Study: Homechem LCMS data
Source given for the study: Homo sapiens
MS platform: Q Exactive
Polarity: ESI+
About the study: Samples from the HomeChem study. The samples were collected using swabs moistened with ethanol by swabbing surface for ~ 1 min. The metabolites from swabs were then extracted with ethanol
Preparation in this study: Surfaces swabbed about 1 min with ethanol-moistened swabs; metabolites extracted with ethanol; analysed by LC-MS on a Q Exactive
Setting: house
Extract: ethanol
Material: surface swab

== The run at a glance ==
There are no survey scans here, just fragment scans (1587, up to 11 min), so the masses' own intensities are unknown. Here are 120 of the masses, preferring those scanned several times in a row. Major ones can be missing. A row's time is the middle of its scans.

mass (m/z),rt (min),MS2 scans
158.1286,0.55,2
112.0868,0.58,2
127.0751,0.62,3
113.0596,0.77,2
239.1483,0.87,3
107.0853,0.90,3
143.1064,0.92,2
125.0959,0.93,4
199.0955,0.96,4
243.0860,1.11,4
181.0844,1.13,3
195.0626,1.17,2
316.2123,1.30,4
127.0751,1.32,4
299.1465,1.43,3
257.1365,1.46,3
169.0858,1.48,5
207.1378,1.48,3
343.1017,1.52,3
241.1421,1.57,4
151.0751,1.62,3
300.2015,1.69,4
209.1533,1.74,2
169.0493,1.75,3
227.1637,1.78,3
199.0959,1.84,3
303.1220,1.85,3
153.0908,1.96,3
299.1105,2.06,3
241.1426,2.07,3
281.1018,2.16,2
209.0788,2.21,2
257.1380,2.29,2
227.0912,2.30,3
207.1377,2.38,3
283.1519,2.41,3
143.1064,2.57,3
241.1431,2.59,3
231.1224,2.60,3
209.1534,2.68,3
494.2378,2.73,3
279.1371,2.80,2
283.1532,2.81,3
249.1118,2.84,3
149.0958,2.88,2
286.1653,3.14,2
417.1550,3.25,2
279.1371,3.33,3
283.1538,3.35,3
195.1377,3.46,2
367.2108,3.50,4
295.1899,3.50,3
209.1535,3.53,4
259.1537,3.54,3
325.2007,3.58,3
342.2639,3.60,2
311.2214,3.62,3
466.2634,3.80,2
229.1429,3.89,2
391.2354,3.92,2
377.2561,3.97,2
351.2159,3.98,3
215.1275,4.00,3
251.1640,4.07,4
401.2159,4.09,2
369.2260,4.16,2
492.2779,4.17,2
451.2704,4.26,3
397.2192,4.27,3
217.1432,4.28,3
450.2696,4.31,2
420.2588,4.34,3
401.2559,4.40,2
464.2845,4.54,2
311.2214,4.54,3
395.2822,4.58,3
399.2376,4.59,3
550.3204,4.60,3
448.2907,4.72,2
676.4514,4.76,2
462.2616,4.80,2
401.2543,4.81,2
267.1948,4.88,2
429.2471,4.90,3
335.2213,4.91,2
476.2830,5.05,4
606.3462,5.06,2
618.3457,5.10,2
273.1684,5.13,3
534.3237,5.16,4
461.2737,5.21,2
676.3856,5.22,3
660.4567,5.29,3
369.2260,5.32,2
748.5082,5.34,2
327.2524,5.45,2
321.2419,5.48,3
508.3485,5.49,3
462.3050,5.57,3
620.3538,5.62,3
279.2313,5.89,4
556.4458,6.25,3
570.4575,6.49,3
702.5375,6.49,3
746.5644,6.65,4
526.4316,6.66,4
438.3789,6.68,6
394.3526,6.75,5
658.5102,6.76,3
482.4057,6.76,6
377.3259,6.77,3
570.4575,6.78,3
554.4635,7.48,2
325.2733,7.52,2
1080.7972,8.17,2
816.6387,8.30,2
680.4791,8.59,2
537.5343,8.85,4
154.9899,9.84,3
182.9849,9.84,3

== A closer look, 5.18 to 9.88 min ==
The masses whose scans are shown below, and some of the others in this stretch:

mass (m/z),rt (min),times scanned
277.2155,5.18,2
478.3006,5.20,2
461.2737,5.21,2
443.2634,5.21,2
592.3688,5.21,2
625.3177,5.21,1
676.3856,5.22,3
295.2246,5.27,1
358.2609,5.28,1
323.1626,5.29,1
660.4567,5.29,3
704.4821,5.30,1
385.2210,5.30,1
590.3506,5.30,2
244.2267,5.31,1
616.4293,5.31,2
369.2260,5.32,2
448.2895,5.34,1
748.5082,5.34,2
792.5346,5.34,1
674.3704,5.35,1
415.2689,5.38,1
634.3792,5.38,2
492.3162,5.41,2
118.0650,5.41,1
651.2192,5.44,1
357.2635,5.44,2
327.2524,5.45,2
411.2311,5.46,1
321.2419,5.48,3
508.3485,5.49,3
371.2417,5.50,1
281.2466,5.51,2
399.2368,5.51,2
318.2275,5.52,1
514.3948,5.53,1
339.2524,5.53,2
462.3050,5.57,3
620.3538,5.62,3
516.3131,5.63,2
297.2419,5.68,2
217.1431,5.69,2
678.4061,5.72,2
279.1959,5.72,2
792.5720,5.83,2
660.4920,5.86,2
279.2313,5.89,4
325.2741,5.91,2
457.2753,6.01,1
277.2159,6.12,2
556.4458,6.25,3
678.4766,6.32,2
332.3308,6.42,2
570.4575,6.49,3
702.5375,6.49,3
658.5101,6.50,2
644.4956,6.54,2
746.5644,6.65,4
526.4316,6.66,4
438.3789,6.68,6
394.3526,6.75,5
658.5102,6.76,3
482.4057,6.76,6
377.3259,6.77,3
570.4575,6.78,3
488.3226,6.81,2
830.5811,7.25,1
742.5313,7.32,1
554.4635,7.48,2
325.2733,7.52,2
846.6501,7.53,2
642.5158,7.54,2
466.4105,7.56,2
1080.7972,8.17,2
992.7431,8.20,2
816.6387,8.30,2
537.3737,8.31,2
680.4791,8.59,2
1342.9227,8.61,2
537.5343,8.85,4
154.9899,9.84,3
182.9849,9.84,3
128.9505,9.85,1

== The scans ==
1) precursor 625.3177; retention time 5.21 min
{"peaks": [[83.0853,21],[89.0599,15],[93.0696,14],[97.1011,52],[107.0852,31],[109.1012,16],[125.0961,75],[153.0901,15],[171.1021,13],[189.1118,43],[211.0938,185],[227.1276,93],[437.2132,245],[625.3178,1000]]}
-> Ion formula probably C30H50NaO12+.
Fragment ions:
- 83.0853 C6H11+
- 89.0599 C4H9O2+
- 93.0696 C7H9+
- 97.1011 C7H13+
- 107.0852 C8H11+
- 109.1012 C8H13+
- 153.0901 C9H13O2+
- 171.1021 C9H15O3+
- 189.1118 C9H17O4+
- 211.0938 C9H16NaO4+
- 227.1276 C12H19O4+
- 437.2132 C21H34NaO8+ (loss of C9H16O4)
- 625.3178 C30H50NaO12+ precursor

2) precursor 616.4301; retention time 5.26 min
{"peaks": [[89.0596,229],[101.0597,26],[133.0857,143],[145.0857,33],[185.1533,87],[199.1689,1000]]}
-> Small ions: 133.0857 C6H13O3+, 89.0596 C4H9O2+.

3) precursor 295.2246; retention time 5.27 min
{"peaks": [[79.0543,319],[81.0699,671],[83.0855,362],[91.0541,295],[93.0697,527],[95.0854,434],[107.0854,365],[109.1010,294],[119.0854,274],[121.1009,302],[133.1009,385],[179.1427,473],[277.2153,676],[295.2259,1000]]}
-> Likely formula C18H30O3 ([M+H]+, ion C18H31O3+).
Fragment ions:
- 79.0543 C6H7+
- 81.0699 C6H9+
- 83.0855 C6H11+
- 91.0541 C7H7+
- 93.0697 C7H9+
- 95.0854 C7H11+
- 107.0854 C8H11+ (loss of C10H20O3)
- 109.1010 C8H13+ (loss of C10H18O3)
- 119.0854 C9H11+ (loss of C9H20O3)
- 121.1009 C9H13+ (loss of C9H18O3)
- 133.1009 C10H13+ (loss of C8H18O3)
- 179.1427 C12H19O+ (loss of C6H12O2)
- 277.2153 C18H29O2+ (loss of H2O)
- 295.2259 C18H31O3+ precursor

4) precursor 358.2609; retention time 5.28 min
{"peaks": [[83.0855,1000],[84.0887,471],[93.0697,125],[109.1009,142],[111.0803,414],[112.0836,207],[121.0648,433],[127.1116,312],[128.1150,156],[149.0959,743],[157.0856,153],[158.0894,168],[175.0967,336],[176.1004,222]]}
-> Small ions: 157.0856 C8H13O3+, 149.0959 C10H13O+, 127.1116 C8H15O+, 121.0648 C8H9O+, 111.0803 C7H11O+, 109.1009 C8H13+, 93.0697 C7H9+, 83.0855 C6H11+.

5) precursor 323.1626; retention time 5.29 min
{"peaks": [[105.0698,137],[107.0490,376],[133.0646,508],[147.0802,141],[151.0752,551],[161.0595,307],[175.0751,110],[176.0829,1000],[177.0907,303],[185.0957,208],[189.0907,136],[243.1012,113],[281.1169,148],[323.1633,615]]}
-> Small ions: 107.0490 C7H7O+, 105.0698 C8H9+. Candidate ion formulas, none certain: C21H23O3+ 0.47.

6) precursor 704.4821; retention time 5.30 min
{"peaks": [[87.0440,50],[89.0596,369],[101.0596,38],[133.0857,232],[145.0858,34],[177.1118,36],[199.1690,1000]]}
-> Small ions: 133.0857 C6H13O3+, 89.0596 C4H9O2+. Candidate ion formulas, none certain: C39H66N3O8+ 0.09.

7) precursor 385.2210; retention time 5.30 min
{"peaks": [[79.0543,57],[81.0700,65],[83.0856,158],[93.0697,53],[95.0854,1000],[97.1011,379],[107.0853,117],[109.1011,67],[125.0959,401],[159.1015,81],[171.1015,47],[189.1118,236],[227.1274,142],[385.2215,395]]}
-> Candidate ion formulas, none certain: C20H33O7+ 0.85. If C20H33O7+: assigned ions: 227.1274 C12H19O4+, 189.1118 C9H17O4+, 171.1015 C9H15O3+, 159.1015 C8H15O3+, 109.1011 C8H13+, 107.0853 C8H11+, 97.1011 C7H13+, 95.0854 C7H11+, 93.0697 C7H9+, 83.0856 C6H11+, 81.0700 C6H9+, 79.0543 C6H7+.

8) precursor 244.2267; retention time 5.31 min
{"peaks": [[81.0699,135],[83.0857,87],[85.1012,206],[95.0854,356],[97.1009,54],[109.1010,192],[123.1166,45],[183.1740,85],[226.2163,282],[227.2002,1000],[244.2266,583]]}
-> Tentatively N-lauroylethanolamine, CCCCCCCCCCCC(=O)NCCO or a related isomer (C14H29NO2, [M+H]+).
Fragment ions:
- 81.0699 C6H9+
- 83.0857 C6H11+ (loss of C8H19NO2)
- 85.1012 C6H13+ (loss of C8H17NO2)
- 95.0854 C7H11+
- 97.1009 C7H13+ (loss of C7H17NO2)
- 109.1010 C8H13+
- 123.1166 C9H15+
- 183.1740 C12H23O+ (loss of C2H7NO)
- 226.2163 C14H28NO+ (loss of H2O)
- 227.2002 C14H27O2+ (loss of NH3)
- 244.2266 C14H30NO2+ precursor

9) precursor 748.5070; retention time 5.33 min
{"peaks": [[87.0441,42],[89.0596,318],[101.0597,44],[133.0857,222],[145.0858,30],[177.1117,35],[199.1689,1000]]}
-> Small ions: 133.0857 C6H13O3+, 89.0596 C4H9O2+. Candidate ion formulas, none certain: C41H70N3O9+ 0.20.

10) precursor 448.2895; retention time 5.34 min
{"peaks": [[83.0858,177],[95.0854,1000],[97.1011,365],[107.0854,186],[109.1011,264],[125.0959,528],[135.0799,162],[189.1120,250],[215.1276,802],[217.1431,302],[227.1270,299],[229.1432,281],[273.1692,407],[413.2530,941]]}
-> Ion formula probably C22H42NO8+.
Fragment ions:
- 83.0858 C6H11+
- 95.0854 C7H11+
- 97.1011 C7H13+
- 107.0854 C8H11+
- 109.1011 C8H13+
- 189.1120 C9H17O4+
- 215.1276 C11H19O4+
- 217.1431 C11H21O4+
- 227.1270 C12H19O4+
- 229.1432 C12H21O4+
- 273.1692 C14H25O5+ (loss of C8H17NO3)
- 413.2530 C22H37O7+ (loss of H2O + NH3)

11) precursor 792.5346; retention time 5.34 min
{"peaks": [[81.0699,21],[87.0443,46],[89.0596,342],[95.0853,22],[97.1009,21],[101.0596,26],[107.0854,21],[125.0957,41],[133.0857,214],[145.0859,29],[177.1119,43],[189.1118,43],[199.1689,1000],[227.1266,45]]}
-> Small ions: 133.0857 C6H13O3+, 89.0596 C4H9O2+.

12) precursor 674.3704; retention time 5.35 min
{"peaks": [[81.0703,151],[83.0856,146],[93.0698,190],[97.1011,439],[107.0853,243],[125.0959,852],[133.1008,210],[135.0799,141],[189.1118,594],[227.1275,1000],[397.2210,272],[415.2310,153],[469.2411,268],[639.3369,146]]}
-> Small ions: 133.1008 C10H13+, 107.0853 C8H11+, 97.1011 C7H13+, 93.0698 C7H9+, 83.0856 C6H11+, 81.0703 C6H9+. Candidate ion formulas, none certain: C31H57NNaO13+ 0.11.

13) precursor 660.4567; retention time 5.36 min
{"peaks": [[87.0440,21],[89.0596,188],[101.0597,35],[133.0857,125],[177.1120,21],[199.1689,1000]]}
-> Small ions: 133.0857 C6H13O3+, 89.0596 C4H9O2+. Candidate ion formulas, none certain: C35H67NO8P+ 0.19.

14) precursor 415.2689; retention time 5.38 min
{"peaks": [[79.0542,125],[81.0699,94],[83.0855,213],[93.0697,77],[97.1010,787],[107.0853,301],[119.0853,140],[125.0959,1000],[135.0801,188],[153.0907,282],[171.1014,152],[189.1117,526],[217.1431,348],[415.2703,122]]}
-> Ion formula probably C22H39O7+. Another ion of the same compound would help confirm this.
Fragment ions:
- 79.0542 C6H7+
- 81.0699 C6H9+
- 83.0855 C6H11+
- 93.0697 C7H9+
- 97.1010 C7H13+
- 107.0853 C8H11+
- 119.0853 C9H11+
- 153.0907 C9H13O2+
- 171.1014 C9H15O3+
- 189.1117 C9H17O4+
- 217.1431 C11H21O4+ (loss of C11H18O3)
- 415.2703 C22H39O7+ precursor

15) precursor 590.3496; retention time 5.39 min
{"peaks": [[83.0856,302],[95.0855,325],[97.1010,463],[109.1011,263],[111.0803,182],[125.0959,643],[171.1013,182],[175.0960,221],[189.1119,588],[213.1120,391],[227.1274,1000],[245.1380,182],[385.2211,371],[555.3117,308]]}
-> Precursor loses H2O + NH3 to 555.3117. Small ions: 171.1013 C9H15O3+, 111.0803 C7H11O+, 109.1011 C8H13+, 97.1010 C7H13+, 95.0855 C7H11+, 83.0856 C6H11+.

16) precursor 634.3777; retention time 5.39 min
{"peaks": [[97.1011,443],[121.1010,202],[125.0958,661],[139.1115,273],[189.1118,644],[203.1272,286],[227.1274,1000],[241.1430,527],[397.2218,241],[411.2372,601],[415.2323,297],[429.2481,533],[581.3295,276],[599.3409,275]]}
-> Ion formula probably C31H56NO12+.
Fragment ions:
- 97.1011 C7H13+
- 121.1010 C9H13+
- 139.1115 C9H15O+
- 189.1118 C9H17O4+
- 203.1272 C10H19O4+
- 227.1274 C12H19O4+
- 241.1430 C13H21O4+
- 397.2218 C21H33O7+
- 411.2372 C22H35O7+
- 415.2323 C21H35O8+
- 429.2481 C22H37O8+
- 581.3295 C31H49O10+ (loss of 2 H2O + NH3)
- 599.3409 C31H51O11+ (loss of H2O + NH3)

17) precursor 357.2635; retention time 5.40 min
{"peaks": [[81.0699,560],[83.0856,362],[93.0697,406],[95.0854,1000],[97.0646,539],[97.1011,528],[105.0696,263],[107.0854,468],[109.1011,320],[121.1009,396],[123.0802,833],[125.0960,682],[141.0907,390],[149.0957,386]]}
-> Likely formula C20H36O5 ([M+H]+, ion C20H37O5+).
Fragment ions:
- 81.0699 C6H9+
- 83.0856 C6H11+
- 93.0697 C7H9+
- 95.0854 C7H11+
- 97.0646 C6H9O+
- 97.1011 C7H13+
- 105.0696 C8H9+
- 107.0854 C8H11+
- 109.1011 C8H13+
- 121.1009 C9H13+
- 123.0802 C8H11O+
- 141.0907 C8H13O2+
- 149.0957 C10H13O+

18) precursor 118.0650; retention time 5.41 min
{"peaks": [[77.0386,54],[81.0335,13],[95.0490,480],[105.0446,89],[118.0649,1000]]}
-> Ion formula probably C8H8N+.

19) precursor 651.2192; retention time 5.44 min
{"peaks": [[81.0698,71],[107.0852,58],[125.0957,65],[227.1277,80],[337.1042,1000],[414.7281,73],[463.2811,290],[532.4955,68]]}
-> Ion formula probably C36H36NaO10+.
Fragment ions:
- 81.0698 C6H9+
- 107.0852 C8H11+
- 227.1277 C12H19O4+
- 337.1042 C18H18NaO5+

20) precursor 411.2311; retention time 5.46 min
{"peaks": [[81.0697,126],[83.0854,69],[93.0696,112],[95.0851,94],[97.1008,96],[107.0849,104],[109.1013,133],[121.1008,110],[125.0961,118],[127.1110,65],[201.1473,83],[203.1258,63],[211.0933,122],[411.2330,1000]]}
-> Small ions: 121.1008 C9H13+, 109.1013 C8H13+, 107.0849 C8H11+, 97.1008 C7H13+, 95.0851 C7H11+, 93.0696 C7H9+, 83.0854 C6H11+, 81.0697 C6H9+.

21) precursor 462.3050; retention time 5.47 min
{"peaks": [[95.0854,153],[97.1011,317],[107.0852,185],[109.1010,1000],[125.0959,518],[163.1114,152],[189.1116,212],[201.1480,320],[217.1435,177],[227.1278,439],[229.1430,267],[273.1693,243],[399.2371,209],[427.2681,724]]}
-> Likely formula C23H40O8 ([M+NH4]+, ion C23H44NO8+).
Fragment ions:
- 95.0854 C7H11+
- 97.1011 C7H13+
- 107.0852 C8H11+
- 109.1010 C8H13+
- 163.1114 C11H15O+
- 189.1116 C9H17O4+
- 201.1480 C11H21O3+
- 217.1435 C11H21O4+
- 227.1278 C12H19O4+
- 229.1430 C12H21O4+
- 273.1693 C14H25O5+ (loss of C9H19NO3)
- 399.2371 C21H35O7+
- 427.2681 C23H39O7+ (loss of H2O + NH3)

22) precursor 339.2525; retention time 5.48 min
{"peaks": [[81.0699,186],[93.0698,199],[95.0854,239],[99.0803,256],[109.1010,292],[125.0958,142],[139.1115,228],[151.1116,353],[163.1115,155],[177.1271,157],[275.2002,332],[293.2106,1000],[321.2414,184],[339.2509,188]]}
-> A weak lead: FA 18:3;O2 ethyl ester, C20H34O4, [M+H]+.
Fragment ions:
- 81.0699 C6H9+
- 93.0698 C7H9+
- 95.0854 C7H11+
- 99.0803 C6H11O+
- 109.1010 C8H13+
- 139.1115 C9H15O+
- 151.1116 C10H15O+ (loss of C10H20O3)
- 163.1115 C11H15O+ (loss of C9H20O3)
- 177.1271 C12H17O+ (loss of C8H18O3)
- 275.2002 C18H27O2+
- 293.2106 C18H29O3+ (loss of C2H6O)
- 321.2414 C20H33O3+ (loss of H2O)
- 339.2509 C20H35O4+ precursor

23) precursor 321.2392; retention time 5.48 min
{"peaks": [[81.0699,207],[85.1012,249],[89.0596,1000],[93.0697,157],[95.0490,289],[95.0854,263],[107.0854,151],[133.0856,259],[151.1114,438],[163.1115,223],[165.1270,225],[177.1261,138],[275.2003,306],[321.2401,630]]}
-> Elutes with scan 22, and together they fit one molecule, C20H34O4, as [M+H]+ there and [M+H-H2O]+ here. From this scan alone: Likely formula C18H34O3 ([M+Na]+, ion C18H34NaO3+). Another ion of the same compound would help confirm this.
Fragment ions:
- 81.0699 C6H9+
- 85.1012 C6H13+
- 93.0697 C7H9+
- 95.0490 C6H7O+
- 95.0854 C7H11+
- 107.0854 C8H11+
- 151.1114 C10H15O+
- 163.1115 C11H15O+
- 165.1270 C11H17O+
- 321.2401 C18H34NaO3+ precursor

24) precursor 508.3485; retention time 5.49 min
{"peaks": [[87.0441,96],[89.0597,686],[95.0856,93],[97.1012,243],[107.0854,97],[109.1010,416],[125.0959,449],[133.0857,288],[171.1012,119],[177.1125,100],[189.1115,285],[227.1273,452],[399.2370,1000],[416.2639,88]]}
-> Small ions: 171.1012 C9H15O3+, 133.0857 C6H13O3+, 109.1010 C8H13+, 107.0854 C8H11+, 97.1012 C7H13+, 95.0856 C7H11+, 89.0597 C4H9O2+, 87.0441 C4H7O2+. Candidate ion formulas, none certain: C25H50NO9+ 0.25.

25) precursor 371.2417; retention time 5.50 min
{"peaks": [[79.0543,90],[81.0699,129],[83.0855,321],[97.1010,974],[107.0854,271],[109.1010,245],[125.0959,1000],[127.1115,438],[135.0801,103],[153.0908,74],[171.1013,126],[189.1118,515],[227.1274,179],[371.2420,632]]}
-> Likely formula C20H34O6 ([M+H]+, ion C20H35O6+).
Fragment ions:
- 79.0543 C6H7+
- 81.0699 C6H9+
- 83.0855 C6H11+
- 97.1010 C7H13+
- 107.0854 C8H11+
- 109.1010 C8H13+
- 127.1115 C8H15O+
- 153.0908 C9H13O2+
- 171.1013 C9H15O3+
- 189.1118 C9H17O4+ (loss of C11H18O2)
- 227.1274 C12H19O4+ (loss of C8H16O2)
- 371.2420 C20H35O6+ precursor

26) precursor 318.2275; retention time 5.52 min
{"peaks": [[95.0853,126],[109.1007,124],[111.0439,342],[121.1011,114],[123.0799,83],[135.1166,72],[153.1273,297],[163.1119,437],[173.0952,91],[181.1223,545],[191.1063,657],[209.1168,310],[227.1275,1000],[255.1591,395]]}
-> Likely formula C16H28O5 ([M+NH4]+, ion C16H32NO5+). Some main peaks are unassigned, so the spectrum may be mixed.

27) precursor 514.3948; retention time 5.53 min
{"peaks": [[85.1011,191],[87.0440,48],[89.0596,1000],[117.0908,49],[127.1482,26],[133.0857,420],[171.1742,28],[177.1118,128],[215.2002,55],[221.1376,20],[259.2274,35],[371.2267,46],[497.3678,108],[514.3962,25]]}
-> Tentatively CCCCCCCCCOCCOCCOCCOCCOCCOCCOCCOCCO (C25H52O9, [M+NH4]+).
Fragment ions:
- 85.1011 C6H13+
- 87.0440 C4H7O2+
- 89.0596 C4H9O2+
- 117.0908 C6H13O2+
- 133.0857 C6H13O3+
- 177.1118 C8H17O4+
- 215.2002 C13H27O2+
- 371.2267 C16H35O9+ (loss of C9H21N)
- 497.3678 C25H53O9+ (loss of NH3)
- 514.3962 C25H56NO9+ precursor
Chance of each structure for C25H52O9 [M+NH4]+:
- CCCCCCCCCOCCOCCOCCOCCOCCOCCOCCOCCO (0.65)
- something else (0.35)

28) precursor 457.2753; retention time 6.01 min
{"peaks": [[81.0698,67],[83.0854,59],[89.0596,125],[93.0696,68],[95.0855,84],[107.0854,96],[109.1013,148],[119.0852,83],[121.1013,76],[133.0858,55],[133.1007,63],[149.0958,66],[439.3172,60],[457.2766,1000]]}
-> Small ions: 149.0958 C10H13O+, 133.1007 C10H13+, 133.0858 C6H13O3+, 121.1013 C9H13+, 119.0852 C9H11+, 109.1013 C8H13+, 107.0854 C8H11+, 95.0855 C7H11+, 93.0696 C7H9+, 89.0596 C4H9O2+, 83.0854 C6H11+, 81.0698 C6H9+. Candidate ion formulas, none certain: C19H41N2O10+ 0.10.

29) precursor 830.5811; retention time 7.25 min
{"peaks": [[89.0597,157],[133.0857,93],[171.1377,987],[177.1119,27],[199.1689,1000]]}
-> Small ions: 171.1377 C10H19O2+, 133.0857 C6H13O3+, 89.0597 C4H9O2+.

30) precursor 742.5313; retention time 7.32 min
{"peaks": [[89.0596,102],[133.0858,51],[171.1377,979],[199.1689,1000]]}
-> Candidate ion formulas, none certain: C37H76NO13+ 0.57. If right, neutral C37H72O13, [M+NH4]+. If C37H76NO13+: fragments: 199.1689 C12H23O2+, 171.1377 C10H19O2+, 133.0858 C6H13O3+, 89.0596 C4H9O2+.

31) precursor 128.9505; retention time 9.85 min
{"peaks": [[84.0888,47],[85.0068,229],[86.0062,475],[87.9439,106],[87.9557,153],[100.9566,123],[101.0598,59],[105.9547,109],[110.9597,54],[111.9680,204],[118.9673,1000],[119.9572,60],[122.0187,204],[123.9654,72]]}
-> Reads as inorganic or metal-containing ion.

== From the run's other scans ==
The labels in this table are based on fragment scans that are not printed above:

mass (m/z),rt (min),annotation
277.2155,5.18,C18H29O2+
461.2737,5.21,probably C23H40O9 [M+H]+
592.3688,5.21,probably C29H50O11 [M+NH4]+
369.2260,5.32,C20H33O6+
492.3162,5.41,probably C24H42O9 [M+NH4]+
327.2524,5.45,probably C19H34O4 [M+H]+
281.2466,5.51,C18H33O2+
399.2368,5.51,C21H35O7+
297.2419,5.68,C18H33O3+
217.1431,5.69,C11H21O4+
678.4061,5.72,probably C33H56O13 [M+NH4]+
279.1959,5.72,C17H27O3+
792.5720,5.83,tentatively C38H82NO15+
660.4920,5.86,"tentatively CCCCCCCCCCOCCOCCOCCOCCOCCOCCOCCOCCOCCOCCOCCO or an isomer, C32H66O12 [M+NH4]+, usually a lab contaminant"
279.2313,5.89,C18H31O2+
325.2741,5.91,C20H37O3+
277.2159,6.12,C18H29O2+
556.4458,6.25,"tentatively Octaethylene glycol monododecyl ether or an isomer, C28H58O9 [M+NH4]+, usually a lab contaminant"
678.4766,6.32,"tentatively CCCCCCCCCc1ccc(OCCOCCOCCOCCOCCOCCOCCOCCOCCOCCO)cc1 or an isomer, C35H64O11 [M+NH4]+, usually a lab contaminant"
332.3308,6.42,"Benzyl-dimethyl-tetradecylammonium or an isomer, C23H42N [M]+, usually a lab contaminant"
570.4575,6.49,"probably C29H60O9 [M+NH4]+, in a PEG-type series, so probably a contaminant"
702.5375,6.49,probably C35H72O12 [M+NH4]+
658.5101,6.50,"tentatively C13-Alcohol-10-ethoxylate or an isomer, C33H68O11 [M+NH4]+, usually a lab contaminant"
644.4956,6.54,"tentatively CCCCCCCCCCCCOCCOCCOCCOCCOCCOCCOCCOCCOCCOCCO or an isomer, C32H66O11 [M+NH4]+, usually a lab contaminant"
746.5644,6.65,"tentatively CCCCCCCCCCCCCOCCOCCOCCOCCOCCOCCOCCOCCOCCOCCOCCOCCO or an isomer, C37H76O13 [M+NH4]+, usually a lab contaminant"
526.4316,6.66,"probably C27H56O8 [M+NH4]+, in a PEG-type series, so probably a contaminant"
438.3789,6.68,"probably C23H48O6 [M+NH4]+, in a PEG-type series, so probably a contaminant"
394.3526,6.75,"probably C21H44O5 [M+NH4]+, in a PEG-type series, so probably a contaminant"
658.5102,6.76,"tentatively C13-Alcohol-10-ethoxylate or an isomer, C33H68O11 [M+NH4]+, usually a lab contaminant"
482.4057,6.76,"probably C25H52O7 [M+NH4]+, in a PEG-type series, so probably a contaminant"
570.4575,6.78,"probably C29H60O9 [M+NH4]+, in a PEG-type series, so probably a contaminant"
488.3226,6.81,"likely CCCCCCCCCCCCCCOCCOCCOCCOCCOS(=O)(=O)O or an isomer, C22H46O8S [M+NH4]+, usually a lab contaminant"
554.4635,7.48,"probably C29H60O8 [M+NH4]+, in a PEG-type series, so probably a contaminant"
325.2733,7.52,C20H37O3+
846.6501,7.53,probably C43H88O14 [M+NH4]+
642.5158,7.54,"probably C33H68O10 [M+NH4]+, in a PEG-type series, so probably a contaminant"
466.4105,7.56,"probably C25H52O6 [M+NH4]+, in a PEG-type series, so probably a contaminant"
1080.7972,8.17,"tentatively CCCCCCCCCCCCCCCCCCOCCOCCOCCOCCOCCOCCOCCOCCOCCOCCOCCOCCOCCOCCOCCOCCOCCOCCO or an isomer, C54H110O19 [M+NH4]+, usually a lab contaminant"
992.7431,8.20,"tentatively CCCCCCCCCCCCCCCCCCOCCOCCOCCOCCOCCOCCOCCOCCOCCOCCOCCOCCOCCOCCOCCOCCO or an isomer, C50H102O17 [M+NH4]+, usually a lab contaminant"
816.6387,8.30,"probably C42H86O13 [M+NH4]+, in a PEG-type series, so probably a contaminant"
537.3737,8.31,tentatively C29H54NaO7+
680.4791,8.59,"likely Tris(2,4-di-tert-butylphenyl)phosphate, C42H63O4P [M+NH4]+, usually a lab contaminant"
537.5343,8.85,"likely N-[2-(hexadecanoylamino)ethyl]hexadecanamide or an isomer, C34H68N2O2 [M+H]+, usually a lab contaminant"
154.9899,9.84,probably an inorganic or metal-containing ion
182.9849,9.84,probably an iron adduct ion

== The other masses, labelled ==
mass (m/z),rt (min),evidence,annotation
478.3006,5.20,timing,probably [M+NH4]+ of the molecule that gives 461.2737 (C23H40O9)
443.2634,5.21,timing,probably [M+H-H2O]+ of the molecule that gives 461.2737 (C23H40O9)
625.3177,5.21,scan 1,tentatively C30H50NaO12+
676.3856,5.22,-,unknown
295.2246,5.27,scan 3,probably C18H30O3 [M+H]+
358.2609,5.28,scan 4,unknown
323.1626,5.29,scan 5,unknown
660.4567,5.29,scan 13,unknown
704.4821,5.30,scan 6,unknown
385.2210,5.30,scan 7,unknown
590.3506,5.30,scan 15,unknown
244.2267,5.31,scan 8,"tentatively N-lauroylethanolamine or an isomer, C14H29NO2 [M+H]+"
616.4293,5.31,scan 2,unknown
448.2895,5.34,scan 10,tentatively C22H42NO8+
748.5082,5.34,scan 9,unknown
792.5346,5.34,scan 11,unknown
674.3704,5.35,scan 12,unknown
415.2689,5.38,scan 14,tentatively C22H39O7+
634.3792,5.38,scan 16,tentatively C31H56NO12+
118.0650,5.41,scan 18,tentatively C8H8N+
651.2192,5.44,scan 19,tentatively C36H36NaO10+
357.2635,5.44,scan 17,probably C20H36O5 [M+H]+
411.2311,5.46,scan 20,unknown
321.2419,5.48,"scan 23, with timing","probably C18H34O3 [M+Na]+, though it may just be [M+H-H2O]+ of the molecule that gives 339.2524 (tentatively FA 18:3;O2 ethyl ester)"
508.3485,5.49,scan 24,unknown
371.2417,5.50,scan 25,probably C20H34O6 [M+H]+
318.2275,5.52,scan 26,probably C16H28O5 [M+NH4]+ (the spectrum may be mixed)
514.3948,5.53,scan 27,"tentatively CCCCCCCCCOCCOCCOCCOCCOCCOCCOCCOCCO, C25H52O9 [M+NH4]+, usually a lab contaminant"
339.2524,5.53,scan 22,"tentatively FA 18:3;O2 ethyl ester, C20H34O4 [M+H]+"
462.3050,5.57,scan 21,probably C23H40O8 [M+NH4]+
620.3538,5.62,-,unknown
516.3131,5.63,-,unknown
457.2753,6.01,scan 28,unknown
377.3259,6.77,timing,"probably [M+H]+ of the molecule that gives 394.3526 (C21H44O5), in a PEG-type series, so probably a contaminant"
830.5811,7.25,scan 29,unknown
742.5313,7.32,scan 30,unknown
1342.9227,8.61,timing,"probably [2M+NH4]+ of the molecule that gives 680.4791 (likely Tris(2,4-di-tert-butylphenyl)phosphate), usually a lab contaminant"
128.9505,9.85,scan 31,probably an inorganic or metal-containing ion

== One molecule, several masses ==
- At 5.21 min, 3 masses probably come from one molecule, C23H40O9: 461.2737 [M+H]+, 478.3006 [M+NH4]+ and 443.2634 [M+H-H2O]+.
- At 6.75 min, 2 masses probably come from one molecule, C21H44O5, in a PEG-type series, so probably a contaminant: 394.3526 [M+NH4]+ and 377.3259 [M+H]+.
- At 8.59 min, 2 masses probably come from one molecule, likely Tris(2,4-di-tert-butylphenyl)phosphate (C42H63O4P), usually a lab contaminant: 680.4791 [M+NH4]+ and 1342.9227 [2M+NH4]+.